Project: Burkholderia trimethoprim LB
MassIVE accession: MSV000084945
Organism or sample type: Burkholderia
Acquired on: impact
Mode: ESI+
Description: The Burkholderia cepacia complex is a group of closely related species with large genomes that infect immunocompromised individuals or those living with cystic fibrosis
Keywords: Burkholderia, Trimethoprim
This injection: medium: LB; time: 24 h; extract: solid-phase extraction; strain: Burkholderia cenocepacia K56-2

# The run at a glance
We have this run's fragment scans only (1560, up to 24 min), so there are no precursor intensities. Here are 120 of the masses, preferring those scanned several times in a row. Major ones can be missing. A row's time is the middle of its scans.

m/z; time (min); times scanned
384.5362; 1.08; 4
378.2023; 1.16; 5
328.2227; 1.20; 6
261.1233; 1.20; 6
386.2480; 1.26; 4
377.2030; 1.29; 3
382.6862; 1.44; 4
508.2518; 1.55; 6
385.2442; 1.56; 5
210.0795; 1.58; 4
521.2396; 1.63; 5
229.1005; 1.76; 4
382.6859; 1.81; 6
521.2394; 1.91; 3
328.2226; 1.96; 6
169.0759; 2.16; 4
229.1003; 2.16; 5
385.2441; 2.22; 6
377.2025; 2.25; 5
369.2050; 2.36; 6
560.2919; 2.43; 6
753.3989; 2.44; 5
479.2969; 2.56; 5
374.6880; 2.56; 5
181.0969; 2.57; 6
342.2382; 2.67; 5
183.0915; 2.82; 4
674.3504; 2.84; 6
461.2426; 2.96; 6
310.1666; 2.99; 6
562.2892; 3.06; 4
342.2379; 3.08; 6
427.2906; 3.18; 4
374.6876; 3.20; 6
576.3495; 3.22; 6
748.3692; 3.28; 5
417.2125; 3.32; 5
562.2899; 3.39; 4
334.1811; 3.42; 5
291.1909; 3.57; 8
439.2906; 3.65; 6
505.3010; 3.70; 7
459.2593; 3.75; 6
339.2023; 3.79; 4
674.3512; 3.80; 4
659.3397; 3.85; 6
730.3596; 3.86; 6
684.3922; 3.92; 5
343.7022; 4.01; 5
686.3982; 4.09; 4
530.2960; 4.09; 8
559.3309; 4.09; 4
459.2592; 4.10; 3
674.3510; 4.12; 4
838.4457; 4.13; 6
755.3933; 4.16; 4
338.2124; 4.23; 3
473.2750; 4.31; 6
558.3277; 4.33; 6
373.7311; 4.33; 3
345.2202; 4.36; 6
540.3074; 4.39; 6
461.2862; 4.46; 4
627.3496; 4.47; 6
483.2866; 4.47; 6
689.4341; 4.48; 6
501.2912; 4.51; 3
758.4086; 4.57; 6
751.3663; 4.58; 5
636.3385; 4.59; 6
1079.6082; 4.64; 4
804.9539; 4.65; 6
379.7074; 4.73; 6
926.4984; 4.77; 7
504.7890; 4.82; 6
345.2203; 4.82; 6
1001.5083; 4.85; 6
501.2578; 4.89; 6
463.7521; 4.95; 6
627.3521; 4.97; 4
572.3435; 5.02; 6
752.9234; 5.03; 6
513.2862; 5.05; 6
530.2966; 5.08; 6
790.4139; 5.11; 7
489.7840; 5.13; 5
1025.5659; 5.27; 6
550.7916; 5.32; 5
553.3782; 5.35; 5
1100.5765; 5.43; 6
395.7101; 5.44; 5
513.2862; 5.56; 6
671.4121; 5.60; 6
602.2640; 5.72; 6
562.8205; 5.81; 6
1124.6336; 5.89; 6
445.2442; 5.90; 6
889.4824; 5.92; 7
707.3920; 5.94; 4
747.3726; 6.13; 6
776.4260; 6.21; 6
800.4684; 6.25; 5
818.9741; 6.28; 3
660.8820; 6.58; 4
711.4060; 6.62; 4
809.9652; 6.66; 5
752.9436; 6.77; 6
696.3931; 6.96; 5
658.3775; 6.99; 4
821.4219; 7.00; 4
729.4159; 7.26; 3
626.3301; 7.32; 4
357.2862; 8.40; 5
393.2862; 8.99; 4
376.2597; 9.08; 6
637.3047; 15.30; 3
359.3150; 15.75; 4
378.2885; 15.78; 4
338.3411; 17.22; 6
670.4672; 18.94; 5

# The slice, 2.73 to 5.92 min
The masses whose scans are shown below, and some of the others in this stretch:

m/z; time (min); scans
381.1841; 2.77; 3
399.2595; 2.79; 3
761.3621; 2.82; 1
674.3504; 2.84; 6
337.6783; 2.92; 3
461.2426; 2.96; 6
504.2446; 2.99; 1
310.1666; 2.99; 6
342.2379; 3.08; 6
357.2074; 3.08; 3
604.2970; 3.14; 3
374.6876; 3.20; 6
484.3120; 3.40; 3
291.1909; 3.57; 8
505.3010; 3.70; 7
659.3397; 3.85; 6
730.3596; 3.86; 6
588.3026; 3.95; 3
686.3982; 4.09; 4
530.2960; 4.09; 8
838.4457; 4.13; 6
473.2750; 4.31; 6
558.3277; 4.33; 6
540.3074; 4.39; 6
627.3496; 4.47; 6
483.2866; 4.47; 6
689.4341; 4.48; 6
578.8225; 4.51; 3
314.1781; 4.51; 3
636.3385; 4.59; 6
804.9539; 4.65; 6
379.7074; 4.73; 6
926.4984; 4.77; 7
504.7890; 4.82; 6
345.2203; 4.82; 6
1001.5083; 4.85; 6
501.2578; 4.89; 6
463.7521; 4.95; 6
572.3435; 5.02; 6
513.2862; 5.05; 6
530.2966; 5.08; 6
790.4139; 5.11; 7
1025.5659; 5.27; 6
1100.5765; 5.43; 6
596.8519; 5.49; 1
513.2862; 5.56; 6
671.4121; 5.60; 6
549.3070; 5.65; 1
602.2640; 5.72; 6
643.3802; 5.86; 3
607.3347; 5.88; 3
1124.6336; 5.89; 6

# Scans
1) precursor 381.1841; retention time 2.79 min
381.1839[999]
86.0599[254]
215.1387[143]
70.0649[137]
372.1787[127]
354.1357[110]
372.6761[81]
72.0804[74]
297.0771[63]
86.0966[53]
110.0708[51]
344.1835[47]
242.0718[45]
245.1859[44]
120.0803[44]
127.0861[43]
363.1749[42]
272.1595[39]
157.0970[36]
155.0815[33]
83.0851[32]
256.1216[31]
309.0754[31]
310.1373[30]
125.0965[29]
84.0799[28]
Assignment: Losses from the precursor: H2O to 363.1749. Fragments with one fitting formula: 125.0965 C8H13O+, 110.0708 C5H8N3+, 86.0966 C5H12N+, 86.0599 C4H8NO+, 84.0799 C5H10N+, 83.0851 C6H11+, 72.0804 C4H10N+, 70.0649 C4H8N+. Ranked ion formulas (unconfirmed): C19H29N2O4S+, score 0.30.

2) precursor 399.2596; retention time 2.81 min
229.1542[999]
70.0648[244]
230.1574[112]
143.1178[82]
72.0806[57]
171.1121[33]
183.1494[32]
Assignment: [M+H]+ of C19H34N4O5; a weak lead is CCC(C)C(NC(=O)C1CCCN1C(=O)C(NC(=O)C(C)N)C(C)C)C(=O)O or something close to it. Confidence 0.52.
Fragment ions:
  70.0648 C4H8N+
  72.0806 C4H10N+
  143.1178 C7H15N2O+
Chance of each structure for C19H34N4O5 [M+H]+:
  0.36 CCC(C)C(NC(=O)C1CCCN1C(=O)C(NC(=O)C(C)N)C(C)C)C(=O)O
  0.03 CC(C)CC(NC(=O)C1CCCN1C(=O)C(NC(=O)C(C)N)C(C)C)C(=O)O (in silico)
  0.61 other

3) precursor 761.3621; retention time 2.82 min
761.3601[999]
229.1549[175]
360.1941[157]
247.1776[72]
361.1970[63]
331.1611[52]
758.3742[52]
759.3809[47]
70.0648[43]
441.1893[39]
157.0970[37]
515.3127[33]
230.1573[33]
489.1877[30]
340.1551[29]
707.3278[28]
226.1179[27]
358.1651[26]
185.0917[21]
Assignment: Losses from the precursor: 3 H2O to 707.3278. Fragments with one fitting formula: 70.0648 C4H8N+.

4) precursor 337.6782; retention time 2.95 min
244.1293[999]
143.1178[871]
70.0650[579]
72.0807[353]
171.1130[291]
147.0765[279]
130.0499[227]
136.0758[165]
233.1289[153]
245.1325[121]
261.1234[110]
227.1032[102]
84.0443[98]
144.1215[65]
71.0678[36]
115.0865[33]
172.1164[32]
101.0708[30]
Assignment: Fragments with one fitting formula: 136.0758 C8H10NO+, 130.0499 C5H8NO3+, 84.0443 C4H6NO+, 72.0807 C4H10N+, 70.0650 C4H8N+.

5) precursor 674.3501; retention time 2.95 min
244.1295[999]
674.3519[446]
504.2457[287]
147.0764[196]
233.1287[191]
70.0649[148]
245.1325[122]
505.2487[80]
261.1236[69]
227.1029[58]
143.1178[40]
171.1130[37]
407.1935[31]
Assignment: [M+H]+ of C32H47N7O9; a weak lead is CC(N)C(=O)NC(C(=O)N1CCCC1C(=O)NC(Cc1ccc(O)cc1)C(=O)N1CCCC1C(=O)NC(CCC(N)=O)C(=O)O)C(C)C or something close to it. Confidence 0.51.
Fragment ions:
  70.0649 C4H8N+
  147.0764 C5H11N2O3+
  233.1287 C13H17N2O2+
  261.1236 C14H17N2O3+
  504.2457 C24H34N5O7+
  674.3519 C32H48N7O9+ (precursor)

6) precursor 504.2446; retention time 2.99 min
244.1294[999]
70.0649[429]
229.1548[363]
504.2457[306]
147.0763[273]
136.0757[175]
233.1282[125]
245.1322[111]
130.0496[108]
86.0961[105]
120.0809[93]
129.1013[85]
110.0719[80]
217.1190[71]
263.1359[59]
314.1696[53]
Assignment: Likely formula C24H33N5O7 ([M+H]+, ion C24H34N5O7+). Confidence 0.92.
Fragment ions:
  70.0649 C4H8N+
  86.0961 C5H12N+
  110.0719 C5H8N3+
  130.0496 C5H8NO3+
  136.0757 C8H10NO+
  147.0763 C5H11N2O3+
  217.1190 C9H17N2O4+
  233.1282 C13H17N2O2+
  244.1294 C10H18N3O4+
  263.1359 C9H19N4O5+
  314.1696 C14H24N3O5+
  504.2457 C24H34N5O7+ (precursor)
Chance of each structure for C24H33N5O7 [M+H]+:
  0.16 NC(=O)CCC(NC(=O)C1CCCN1C(=O)C(Cc1ccc(O)cc1)NC(=O)C1CCCN1)C(=O)O (in silico)
  0.04 NC(=O)CCC(NC(=O)C1CCCN1C(=O)C1CCCN1C(=O)C(N)Cc1ccc(O)cc1)C(=O)O (in silico)
  0.80 other

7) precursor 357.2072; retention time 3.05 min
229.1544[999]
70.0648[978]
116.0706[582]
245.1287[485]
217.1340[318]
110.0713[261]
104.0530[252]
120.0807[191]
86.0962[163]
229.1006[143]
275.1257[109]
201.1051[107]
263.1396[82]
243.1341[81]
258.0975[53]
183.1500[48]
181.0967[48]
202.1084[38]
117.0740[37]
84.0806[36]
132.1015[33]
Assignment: Fragments with one fitting formula: 116.0706 C5H10NO2+, 86.0962 C5H12N+, 70.0648 C4H8N+.

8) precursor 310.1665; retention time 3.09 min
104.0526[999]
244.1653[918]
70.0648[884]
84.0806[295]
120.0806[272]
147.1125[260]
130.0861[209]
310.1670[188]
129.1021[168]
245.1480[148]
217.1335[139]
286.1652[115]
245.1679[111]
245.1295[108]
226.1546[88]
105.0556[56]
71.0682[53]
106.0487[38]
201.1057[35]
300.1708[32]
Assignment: Ion formula C16H24NO5+; adduct and structure open. May be an in-source fragment.

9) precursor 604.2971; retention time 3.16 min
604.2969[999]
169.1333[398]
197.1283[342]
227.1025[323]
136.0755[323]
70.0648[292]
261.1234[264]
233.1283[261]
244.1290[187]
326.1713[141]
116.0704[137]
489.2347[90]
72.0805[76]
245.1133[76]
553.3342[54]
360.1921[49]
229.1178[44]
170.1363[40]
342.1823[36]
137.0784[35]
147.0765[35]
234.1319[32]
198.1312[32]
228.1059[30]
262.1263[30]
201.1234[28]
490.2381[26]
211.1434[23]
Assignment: [M+H]+ of C29H41N5O9; probably beta-casochemotide-1, CC(C)C(NC(=O)C1CCCN1C(=O)C(N)Cc1ccc(O)cc1)C(=O)NC(CCC(=O)O)C(=O)N1CCCC1C(=O)O or a near isomer. This scan alone may not settle the call. Confidence 0.71.
Fragment ions:
  70.0648 C4H8N+
  72.0805 C4H10N+
  116.0704 C5H10NO2+
  136.0755 C8H10NO+
  147.0765 C5H11N2O3+
  169.1333 C9H17N2O+
  197.1283 C10H17N2O2+
  201.1234 C9H17N2O3+
  211.1434 C11H19N2O2+
  227.1025 C10H15N2O4+
  229.1178 C10H17N2O4+
  233.1283 C13H17N2O2+
  244.1290 C10H18N3O4+
  245.1133 C10H17N2O5+
  261.1234 C14H17N2O3+
  326.1713 C15H24N3O5+
  342.1823 C19H24N3O3+
  360.1921 C19H26N3O4+
  489.2347 C24H33N4O7+
  604.2969 C29H42N5O9+ (precursor)

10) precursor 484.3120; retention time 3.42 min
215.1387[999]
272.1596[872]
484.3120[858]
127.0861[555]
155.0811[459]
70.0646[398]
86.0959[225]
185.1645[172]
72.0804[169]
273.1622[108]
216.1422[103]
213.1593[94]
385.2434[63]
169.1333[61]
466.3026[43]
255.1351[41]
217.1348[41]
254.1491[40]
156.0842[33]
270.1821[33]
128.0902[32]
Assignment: Likely formula C23H41N5O6 ([M+H]+, ion C23H42N5O6+). Confidence 1.00.
Fragment ions:
  70.0646 C4H8N+
  72.0804 C4H10N+
  86.0959 C5H12N+
  127.0861 C6H11N2O+
  155.0811 C7H11N2O2+
  169.1333 C9H17N2O+
  185.1645 C10H21N2O+
  213.1593 C11H21N2O2+
  215.1387 C10H19N2O3+
  217.1348 C13H17N2O+
  255.1351 C12H19N2O4+
  272.1596 C12H22N3O4+
  385.2434 C18H33N4O5+ loss of C5H9NO
  466.3026 C23H40N5O5+ loss of H2O
  484.3120 C23H42N5O6+ (precursor)
Chance of each structure for C23H41N5O6 [M+H]+:
  0.47 CC(C)CC(NC(=O)C(N)C(C)C)C(=O)NCC(=O)N1CCCC1C(=O)NC(C(=O)O)C(C)C
  0.04 CCC(C)C(NC(=O)C(N)C(C)C)C(=O)NCC(=O)N1CCCC1C(=O)NC(C(=O)O)C(C)C (in silico)
  0.04 CCC(C)C(N)C(=O)NC(C(=O)NCC(=O)N1CCCC1C(=O)NC(C(=O)O)C(C)C)C(C)C (in silico)
  0.45 other

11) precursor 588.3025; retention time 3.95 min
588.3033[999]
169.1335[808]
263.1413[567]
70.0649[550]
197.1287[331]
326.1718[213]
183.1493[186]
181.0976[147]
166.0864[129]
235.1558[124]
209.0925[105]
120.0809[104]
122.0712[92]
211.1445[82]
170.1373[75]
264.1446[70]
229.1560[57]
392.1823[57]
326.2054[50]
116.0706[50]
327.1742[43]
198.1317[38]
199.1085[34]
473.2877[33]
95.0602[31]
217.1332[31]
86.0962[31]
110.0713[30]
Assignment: Likely formula C29H41N5O8 ([M+H]+, ion C29H42N5O8+). Confidence 0.99.
Fragment ions:
  70.0649 C4H8N+
  116.0706 C5H10NO2+
  122.0712 C6H8N3+
  166.0864 C9H12NO2+
  169.1335 C9H17N2O+
  181.0976 C9H13N2O2+
  197.1287 C10H17N2O2+
  199.1085 C9H15N2O3+
  209.0925 C10H13N2O3+
  211.1445 C11H19N2O2+
  235.1558 C12H19N4O+
  263.1413 C17H17N3+•
  326.1718 C15H24N3O5+
  392.1823 C19H26N3O6+
  588.3033 C29H42N5O8+ (precursor)
Chance of each structure for C29H41N5O8 [M+H]+:
  0.50 CC(C)C(NC(=O)C1CCCN1)C(=O)NC(CCC(=O)O)C(=O)N1CCCC1C(=O)NC(Cc1ccccc1)C(=O)O
  0.50 other

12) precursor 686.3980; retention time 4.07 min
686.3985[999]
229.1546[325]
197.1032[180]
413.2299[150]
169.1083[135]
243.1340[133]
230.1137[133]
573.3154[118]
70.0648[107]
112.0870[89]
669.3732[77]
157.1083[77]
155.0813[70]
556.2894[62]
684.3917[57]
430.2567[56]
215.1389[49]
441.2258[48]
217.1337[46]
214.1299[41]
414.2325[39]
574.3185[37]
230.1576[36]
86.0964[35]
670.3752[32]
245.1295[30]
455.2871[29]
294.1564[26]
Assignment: Likely formula C33H51N9O7 ([M+H]+, ion C33H52N9O7+). Confidence 0.97.
Fragment ions:
  70.0648 C4H8N+
  86.0964 C5H12N+
  112.0870 C5H10N3+
  155.0813 C7H11N2O2+
  157.1083 C6H13N4O+
  169.1083 C7H13N4O+
  197.1032 C8H13N4O2+
  214.1299 C8H16N5O2+
  215.1389 C10H19N2O3+
  217.1337 C13H17N2O+
  245.1295 C14H17N2O2+
  669.3732 C33H49N8O7+ loss of NH3
Chance of each structure for C33H51N9O7 [M+H]+:
  0.52 CCC(C)C(NC(=O)C1CCCN1C(=O)C(Cc1ccccc1)NC(=O)C1CCCN1C(=O)CNC(=O)C(N)CCCNC(=N)N)C(=O)O
  0.03 CC(C)CC(NC(=O)C1CCCN1C(=O)C(Cc1ccccc1)NC(=O)C1CCCN1C(=O)CNC(=O)C(N)CCCNC(=N)N)C(=O)O (in silico)
  0.45 other

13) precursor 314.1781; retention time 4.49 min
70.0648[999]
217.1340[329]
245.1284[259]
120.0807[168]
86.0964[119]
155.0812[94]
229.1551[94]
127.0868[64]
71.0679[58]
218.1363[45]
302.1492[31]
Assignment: Fragments with one fitting formula: 86.0964 C5H12N+, 70.0648 C4H8N+.

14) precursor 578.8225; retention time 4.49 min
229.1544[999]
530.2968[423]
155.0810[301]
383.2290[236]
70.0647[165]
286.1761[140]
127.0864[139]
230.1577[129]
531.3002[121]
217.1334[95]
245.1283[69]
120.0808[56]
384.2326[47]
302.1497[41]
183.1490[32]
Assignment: Fragments with one fitting formula: 70.0647 C4H8N+.

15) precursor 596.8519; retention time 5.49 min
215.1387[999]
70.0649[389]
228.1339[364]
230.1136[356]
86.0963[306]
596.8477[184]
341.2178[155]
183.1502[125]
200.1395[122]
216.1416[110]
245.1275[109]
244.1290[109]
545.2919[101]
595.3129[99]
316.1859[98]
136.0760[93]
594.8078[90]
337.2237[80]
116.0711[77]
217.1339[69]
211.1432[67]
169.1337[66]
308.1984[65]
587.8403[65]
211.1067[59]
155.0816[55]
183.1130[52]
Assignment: Fragments with one fitting formula: 136.0760 C8H10NO+, 116.0711 C5H10NO2+, 86.0963 C5H12N+, 70.0649 C4H8N+.

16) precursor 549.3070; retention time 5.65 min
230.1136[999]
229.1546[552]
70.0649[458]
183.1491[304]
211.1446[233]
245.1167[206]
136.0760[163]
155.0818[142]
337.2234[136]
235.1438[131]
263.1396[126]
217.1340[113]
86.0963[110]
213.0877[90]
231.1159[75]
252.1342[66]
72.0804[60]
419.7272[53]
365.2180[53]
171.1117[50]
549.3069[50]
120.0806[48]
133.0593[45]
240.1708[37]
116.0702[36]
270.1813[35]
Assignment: Fragments with one fitting formula: 136.0760 C8H10NO+, 86.0963 C5H12N+, 72.0804 C4H10N+, 70.0649 C4H8N+.

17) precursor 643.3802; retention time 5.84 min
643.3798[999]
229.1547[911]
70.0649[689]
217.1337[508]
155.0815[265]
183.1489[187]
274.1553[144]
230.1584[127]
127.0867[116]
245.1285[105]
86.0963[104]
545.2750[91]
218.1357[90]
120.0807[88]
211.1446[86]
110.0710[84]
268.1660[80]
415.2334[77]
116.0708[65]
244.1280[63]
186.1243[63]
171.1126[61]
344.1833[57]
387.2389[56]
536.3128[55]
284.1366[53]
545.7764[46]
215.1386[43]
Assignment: Likely formula C33H50N6O7 ([M+H]+, ion C33H51N6O7+). Confidence 0.97. Class: Polypeptides.
Fragment ions:
  70.0649 C4H8N+
  86.0963 C5H12N+
  110.0710 C5H8N3+
  116.0708 C5H10NO2+
  127.0867 C6H11N2O+
  155.0815 C7H11N2O2+
  171.1126 C8H15N2O2+
  186.1243 C8H16N3O2+
  211.1446 C11H19N2O2+
  215.1386 C10H19N2O3+
  217.1337 C13H17N2O+
  245.1285 C14H17N2O2+
  268.1660 C13H22N3O3+
  274.1553 C15H20N3O2+
  415.2334 C22H31N4O4+
  536.3128 C31H42N3O5+
  545.2750 C26H37N6O7+ loss of C7H14
  643.3798 C33H51N6O7+ (precursor)

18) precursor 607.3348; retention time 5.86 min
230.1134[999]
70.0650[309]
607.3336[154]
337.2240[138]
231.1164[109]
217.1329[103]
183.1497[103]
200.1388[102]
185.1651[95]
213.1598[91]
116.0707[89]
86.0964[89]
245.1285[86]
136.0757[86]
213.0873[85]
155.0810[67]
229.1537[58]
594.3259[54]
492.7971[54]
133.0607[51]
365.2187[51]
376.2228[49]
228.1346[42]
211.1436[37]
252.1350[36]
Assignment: Fragments with one fitting formula: 116.0707 C5H10NO2+, 86.0964 C5H12N+, 70.0650 C4H8N+.

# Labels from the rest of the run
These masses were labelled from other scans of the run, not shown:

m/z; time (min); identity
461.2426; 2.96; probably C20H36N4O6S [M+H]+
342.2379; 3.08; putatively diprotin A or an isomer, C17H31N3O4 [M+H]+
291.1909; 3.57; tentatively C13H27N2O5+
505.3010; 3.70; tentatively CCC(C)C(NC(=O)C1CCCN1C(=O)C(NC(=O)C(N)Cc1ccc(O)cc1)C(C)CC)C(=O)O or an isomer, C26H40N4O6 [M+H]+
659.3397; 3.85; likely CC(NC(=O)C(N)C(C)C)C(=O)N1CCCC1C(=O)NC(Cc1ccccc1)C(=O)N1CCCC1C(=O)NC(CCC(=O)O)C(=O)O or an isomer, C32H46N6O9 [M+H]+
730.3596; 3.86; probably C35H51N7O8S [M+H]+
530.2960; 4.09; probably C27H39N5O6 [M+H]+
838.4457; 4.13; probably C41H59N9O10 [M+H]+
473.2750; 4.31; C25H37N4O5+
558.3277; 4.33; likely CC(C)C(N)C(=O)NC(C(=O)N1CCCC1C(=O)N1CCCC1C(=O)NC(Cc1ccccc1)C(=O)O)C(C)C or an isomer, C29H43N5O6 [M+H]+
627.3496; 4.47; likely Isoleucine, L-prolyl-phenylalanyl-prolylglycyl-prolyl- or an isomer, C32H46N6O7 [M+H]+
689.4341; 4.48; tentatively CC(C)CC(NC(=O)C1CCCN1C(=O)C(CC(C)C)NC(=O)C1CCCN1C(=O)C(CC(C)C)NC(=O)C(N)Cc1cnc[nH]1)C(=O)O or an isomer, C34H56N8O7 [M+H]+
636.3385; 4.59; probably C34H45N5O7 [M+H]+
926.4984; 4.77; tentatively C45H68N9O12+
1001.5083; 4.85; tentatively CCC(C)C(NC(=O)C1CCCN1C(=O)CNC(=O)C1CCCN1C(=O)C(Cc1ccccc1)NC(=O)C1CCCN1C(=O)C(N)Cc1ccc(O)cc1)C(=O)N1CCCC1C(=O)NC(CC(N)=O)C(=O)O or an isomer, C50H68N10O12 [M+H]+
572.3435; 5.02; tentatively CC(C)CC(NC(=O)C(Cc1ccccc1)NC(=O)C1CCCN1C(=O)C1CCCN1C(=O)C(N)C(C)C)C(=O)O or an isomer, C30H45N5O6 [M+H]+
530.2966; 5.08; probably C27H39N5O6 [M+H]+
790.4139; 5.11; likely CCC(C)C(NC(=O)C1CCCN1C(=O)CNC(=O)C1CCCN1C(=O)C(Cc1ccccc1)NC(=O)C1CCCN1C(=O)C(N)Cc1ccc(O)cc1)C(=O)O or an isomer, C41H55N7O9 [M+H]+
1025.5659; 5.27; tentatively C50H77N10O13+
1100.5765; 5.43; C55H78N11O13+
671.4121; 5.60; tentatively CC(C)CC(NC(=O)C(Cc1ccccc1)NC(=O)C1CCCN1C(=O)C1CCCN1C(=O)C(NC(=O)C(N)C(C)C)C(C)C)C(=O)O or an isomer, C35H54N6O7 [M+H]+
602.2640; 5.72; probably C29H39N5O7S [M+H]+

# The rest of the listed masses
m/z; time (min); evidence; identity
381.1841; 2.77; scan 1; unknown
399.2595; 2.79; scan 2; tentatively CCC(C)C(NC(=O)C1CCCN1C(=O)C(NC(=O)C(C)N)C(C)C)C(=O)O or an isomer, C19H34N4O5 [M+H]+
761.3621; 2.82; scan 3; unknown
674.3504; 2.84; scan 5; tentatively CC(N)C(=O)NC(C(=O)N1CCCC1C(=O)NC(Cc1ccc(O)cc1)C(=O)N1CCCC1C(=O)NC(CCC(N)=O)C(=O)O)C(C)C or an isomer, C32H47N7O9 [M+H]+
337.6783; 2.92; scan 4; unknown
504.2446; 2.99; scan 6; probably C24H33N5O7 [M+H]+
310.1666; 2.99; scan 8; probably C16H24NO5+
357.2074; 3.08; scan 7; unknown
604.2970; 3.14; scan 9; likely beta-casochemotide-1 or an isomer, C29H41N5O9 [M+H]+
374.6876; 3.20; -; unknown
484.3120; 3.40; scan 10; probably C23H41N5O6 [M+H]+
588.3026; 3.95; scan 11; probably C29H41N5O8 [M+H]+
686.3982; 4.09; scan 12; probably C33H51N9O7 [M+H]+
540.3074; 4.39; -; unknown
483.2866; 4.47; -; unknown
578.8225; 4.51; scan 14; unknown
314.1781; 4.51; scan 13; unknown
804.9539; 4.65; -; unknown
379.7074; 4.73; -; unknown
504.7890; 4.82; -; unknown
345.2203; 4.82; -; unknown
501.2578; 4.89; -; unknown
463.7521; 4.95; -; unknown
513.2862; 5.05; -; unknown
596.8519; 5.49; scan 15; unknown
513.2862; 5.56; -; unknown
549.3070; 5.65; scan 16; unknown
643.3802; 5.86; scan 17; probably C33H50N6O7 [M+H]+
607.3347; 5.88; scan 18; unknown
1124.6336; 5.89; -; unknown